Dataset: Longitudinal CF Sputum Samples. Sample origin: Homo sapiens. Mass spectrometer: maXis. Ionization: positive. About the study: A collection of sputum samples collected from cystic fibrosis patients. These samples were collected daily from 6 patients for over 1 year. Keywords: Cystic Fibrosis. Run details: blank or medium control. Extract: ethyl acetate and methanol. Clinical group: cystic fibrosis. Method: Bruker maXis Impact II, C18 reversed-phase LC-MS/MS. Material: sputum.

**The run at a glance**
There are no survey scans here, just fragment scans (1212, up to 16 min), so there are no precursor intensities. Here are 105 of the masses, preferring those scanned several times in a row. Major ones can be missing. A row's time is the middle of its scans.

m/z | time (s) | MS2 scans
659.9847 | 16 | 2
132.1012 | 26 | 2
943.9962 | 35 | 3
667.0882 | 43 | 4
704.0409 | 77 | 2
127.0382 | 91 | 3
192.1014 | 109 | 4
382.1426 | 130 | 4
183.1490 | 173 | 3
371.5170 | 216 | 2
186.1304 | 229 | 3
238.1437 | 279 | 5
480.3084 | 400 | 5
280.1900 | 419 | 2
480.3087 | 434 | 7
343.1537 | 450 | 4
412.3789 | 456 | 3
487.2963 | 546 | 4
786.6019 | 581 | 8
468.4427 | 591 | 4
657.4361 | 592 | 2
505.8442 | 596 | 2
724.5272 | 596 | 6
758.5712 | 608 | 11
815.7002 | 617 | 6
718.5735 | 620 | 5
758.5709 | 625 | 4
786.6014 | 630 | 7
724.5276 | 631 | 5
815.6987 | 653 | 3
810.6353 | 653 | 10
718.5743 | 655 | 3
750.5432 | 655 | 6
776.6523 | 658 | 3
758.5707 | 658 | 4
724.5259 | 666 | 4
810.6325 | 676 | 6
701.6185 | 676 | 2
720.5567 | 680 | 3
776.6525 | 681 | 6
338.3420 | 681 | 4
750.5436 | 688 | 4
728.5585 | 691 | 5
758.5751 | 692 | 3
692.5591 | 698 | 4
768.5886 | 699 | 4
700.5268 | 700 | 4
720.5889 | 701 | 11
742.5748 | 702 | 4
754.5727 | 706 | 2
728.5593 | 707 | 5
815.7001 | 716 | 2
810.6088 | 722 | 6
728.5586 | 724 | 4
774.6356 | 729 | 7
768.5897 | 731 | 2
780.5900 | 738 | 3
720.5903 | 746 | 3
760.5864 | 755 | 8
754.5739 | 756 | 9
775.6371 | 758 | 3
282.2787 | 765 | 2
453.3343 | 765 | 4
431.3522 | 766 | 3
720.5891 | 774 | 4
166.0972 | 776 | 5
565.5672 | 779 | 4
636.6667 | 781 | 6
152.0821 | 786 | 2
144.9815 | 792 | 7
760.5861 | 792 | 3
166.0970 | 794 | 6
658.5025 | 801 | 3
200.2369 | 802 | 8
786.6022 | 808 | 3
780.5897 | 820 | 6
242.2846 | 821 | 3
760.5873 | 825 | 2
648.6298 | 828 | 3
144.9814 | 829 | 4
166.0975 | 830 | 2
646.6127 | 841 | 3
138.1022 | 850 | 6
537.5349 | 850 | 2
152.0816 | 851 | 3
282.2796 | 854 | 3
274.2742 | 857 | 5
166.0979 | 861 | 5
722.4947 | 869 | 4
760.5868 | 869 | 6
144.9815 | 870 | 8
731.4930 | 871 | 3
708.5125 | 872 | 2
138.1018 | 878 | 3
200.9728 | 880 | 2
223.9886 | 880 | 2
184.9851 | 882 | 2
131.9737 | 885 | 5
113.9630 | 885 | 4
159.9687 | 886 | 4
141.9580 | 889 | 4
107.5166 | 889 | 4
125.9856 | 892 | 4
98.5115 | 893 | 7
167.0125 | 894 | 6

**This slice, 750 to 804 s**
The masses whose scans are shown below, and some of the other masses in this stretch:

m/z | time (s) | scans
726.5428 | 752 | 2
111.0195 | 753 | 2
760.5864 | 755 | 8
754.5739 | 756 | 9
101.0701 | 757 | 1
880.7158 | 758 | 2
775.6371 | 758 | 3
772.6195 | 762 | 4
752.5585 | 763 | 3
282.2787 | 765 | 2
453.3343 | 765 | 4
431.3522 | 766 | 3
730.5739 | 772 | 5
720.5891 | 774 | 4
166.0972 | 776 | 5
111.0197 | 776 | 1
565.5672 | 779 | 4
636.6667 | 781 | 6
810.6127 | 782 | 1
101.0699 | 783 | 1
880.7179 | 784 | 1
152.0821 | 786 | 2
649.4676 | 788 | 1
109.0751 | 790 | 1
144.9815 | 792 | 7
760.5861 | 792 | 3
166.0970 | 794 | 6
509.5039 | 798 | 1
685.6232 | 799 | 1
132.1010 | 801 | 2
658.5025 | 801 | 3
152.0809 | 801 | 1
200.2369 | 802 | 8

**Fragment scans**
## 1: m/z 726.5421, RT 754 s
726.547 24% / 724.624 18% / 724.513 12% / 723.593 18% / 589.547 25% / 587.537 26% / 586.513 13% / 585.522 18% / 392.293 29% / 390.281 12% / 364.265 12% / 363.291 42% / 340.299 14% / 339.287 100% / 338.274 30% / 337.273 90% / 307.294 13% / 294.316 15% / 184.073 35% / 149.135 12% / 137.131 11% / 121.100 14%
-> Ion formula C41H77NO7P+; adduct and structure open. Likely class: Glycerophospholipids.
Annotated peaks: 121.100: C9H13+; 137.131: C10H17+; 184.073: C5H15NO4P+; 294.316: C20H40N+; 337.273: C21H37O3+; 339.287: C21H39O3+; 340.299: C24H38N+; 363.291: C23H39O3+; 585.522: C39H69O3+; 587.537: C39H71O3+; 726.547: C41H77NO7P+ (precursor)

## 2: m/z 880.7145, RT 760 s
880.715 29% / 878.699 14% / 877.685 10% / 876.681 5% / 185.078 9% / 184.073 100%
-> Level 3: PC O-44:4 | C52H98NO7P | [M+H]+. Only the total of carbons and double bonds is known.
Annotated peaks: 184.073: C5H15NO4P+; 880.715: C52H99NO7P+ (precursor)

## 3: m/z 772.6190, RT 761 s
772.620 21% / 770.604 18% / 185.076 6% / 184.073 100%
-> [M+H]+ of PC O-36:2, C44H86NO7P (rule-based lipid annotation). Only the total of carbons and double bonds is known.
Annotated peaks: 184.073: C5H15NO4P+; 772.620: C44H87NO7P+ (precursor)

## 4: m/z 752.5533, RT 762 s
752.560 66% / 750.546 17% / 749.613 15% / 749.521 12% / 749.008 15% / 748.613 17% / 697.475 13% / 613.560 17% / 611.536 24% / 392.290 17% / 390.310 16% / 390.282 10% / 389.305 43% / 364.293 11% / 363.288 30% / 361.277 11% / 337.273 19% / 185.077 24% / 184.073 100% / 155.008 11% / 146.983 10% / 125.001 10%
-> Ion formula C43H79NO7P+; adduct and structure open. Likely class: Glycerophospholipids.
Annotated peaks: 146.983: C4H4O4P+; 184.073: C5H15NO4P+; 337.273: C21H37O3+; 363.288: C23H39O3+; 389.305: C25H41O3+; 611.536: C41H71O3+; 752.560: C43H79NO7P+ (precursor)

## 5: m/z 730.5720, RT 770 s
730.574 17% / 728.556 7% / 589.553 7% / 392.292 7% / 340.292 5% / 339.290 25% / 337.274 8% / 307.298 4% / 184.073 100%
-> Ion formula C41H81NO7P+; adduct and structure open. Likely class: Glycerophospholipids.
Annotated peaks: 184.073: C5H15NO4P+; 307.298: C21H39O+; 337.274: C21H37O3+; 339.290: C21H39O3+; 589.553: C39H73O3+; 730.574: C41H81NO7P+ (precursor)

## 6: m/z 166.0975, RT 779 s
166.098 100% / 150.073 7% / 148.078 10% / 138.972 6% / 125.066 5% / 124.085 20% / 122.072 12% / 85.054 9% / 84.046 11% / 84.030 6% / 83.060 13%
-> Ion formula probably C8H12N3O+. This scan alone may not settle the call.

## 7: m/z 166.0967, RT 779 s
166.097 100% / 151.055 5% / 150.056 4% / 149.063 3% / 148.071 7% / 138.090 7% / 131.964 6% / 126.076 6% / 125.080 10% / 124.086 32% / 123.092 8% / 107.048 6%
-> C8H12N3O+; most likely C8H11N3O as [M+H]+. No structure assigned. This scan alone may not settle the call.
Annotated peaks: 107.048: C7H7O+; 123.092: C7H11N2+; 124.086: C6H10N3+; 166.097: C8H12N3O+ (precursor)

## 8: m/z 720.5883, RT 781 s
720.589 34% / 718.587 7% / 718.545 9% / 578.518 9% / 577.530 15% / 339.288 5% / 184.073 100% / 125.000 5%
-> ether phosphatidylcholine; PC O-32:0; C40H82NO7P; [M+H]+.
Annotated peaks: 125.000: C2H6O4P+; 184.073: C5H15NO4P+; 339.288: C21H39O3+; 577.530: C34H74O4P+; 720.589: C40H83NO7P+ (precursor)

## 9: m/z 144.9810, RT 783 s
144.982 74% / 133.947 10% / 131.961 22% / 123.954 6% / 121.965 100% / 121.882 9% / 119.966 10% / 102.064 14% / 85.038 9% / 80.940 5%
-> Reads as inorganic or metal-containing ion. This scan alone may not settle the call.

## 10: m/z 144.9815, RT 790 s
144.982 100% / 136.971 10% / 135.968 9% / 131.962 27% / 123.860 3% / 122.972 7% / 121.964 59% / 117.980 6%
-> Reads as inorganic or metal-containing ion.

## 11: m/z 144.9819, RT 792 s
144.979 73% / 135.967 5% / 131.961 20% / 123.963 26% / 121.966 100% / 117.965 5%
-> Reads as inorganic or metal-containing ion.

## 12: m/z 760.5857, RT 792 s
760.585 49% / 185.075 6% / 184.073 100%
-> Level 3: PC 34:1 | C42H82NO8P | [M+H]+.
Annotated peaks: 184.073: C5H15NO4P+; 760.585: C42H83NO8P+ (precursor)

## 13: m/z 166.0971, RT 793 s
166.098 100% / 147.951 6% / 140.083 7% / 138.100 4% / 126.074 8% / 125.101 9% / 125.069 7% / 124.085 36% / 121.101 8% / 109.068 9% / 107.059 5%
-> Ion formula probably C8H12N3O+. This scan alone may not settle the call.

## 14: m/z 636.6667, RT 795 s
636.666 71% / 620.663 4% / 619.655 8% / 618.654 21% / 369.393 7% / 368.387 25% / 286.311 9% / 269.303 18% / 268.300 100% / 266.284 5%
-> C42H86NO2+; most likely C42H85NO2 as [M+H]+. No structure assigned.
Annotated peaks: 266.284: C18H36N+; 268.300: C18H38N+; 286.311: C18H40NO+; 368.387: C24H50NO+; 618.654: C42H84NO+; 636.666: C42H86NO2+ (precursor)

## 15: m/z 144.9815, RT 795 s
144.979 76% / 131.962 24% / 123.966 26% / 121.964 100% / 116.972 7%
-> Reads as inorganic or metal-containing ion.

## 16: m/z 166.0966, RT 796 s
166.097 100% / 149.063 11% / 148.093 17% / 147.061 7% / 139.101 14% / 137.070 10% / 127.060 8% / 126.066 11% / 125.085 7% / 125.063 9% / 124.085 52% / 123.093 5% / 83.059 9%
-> Ion formula probably C8H12N3O+. This scan alone may not settle the call.

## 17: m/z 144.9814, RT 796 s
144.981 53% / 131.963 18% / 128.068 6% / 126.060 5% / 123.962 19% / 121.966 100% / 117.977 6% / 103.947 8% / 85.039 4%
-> Reads as inorganic or metal-containing ion.

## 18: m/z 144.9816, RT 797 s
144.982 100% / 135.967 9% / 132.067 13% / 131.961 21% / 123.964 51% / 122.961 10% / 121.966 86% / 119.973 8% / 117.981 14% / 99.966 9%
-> Reads as inorganic or metal-containing ion.

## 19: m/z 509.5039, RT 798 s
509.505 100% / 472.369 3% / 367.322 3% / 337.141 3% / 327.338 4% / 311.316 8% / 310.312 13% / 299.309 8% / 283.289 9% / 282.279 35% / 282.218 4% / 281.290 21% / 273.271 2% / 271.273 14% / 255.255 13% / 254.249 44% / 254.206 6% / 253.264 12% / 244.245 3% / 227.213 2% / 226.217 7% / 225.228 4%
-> Likely N-[2-(tetradecanoylamino)ethyl]hexadecanamide, CCCCCCCCCCCCCCCC(=O)NCCNC(=O)CCCCCCCCCCCCC or a close isomer (C32H64N2O2, [M+H]+).
Annotated peaks: 226.217: C14H28NO+; 227.213: C13H27N2O+; 253.264: C16H33N2+; 254.249: C16H32NO+; 271.273: C16H35N2O+; 282.279: C18H36NO+; 310.312: C20H40NO+; 327.338: C20H43N2O+; 509.505: C32H65N2O2+ (precursor)

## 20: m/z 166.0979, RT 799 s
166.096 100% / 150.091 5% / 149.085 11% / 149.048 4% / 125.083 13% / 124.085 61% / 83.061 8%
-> Ion formula probably C8H12N3O+. This scan alone may not settle the call.

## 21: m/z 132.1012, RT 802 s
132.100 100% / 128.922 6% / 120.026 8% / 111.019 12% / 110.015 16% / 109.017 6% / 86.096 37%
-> Precursor loses CH2O2 to 86.096. No confident formula. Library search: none.

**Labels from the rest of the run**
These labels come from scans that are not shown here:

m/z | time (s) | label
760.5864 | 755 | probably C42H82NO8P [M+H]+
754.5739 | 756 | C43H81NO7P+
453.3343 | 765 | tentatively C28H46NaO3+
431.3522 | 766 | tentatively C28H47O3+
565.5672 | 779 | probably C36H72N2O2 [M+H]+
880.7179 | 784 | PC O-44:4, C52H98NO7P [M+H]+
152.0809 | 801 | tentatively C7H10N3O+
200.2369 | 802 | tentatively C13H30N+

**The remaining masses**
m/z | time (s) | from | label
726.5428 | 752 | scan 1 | C41H77NO7P+
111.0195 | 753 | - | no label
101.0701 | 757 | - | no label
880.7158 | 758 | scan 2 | PC O-44:4, C52H98NO7P [M+H]+
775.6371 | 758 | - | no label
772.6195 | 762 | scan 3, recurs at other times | PC O-36:2, C44H86NO7P [M+H]+ (perhaps background, or a peak's tail)
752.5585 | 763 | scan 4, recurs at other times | C43H79NO7P+ (perhaps background, or a peak's tail)
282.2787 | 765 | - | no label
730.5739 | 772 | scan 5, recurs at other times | C41H81NO7P+ (perhaps background, or a peak's tail)
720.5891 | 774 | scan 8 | PC O-32:0, C40H82NO7P [M+H]+
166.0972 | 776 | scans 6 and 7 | probably C8H11N3O [M+H]+
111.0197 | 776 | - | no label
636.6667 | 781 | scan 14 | probably C42H85NO2 [M+H]+
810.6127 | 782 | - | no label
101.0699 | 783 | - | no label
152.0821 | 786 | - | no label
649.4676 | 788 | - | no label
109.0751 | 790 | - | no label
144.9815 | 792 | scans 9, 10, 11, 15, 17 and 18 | probably an inorganic or metal-containing ion
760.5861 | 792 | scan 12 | PC 34:1, C42H82NO8P [M+H]+
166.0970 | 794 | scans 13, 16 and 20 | tentatively C8H12N3O+
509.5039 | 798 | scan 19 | likely N-[2-(tetradecanoylamino)ethyl]hexadecanamide or an isomer, C32H64N2O2 [M+H]+, usually a lab contaminant
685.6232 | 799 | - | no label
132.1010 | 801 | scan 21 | no label
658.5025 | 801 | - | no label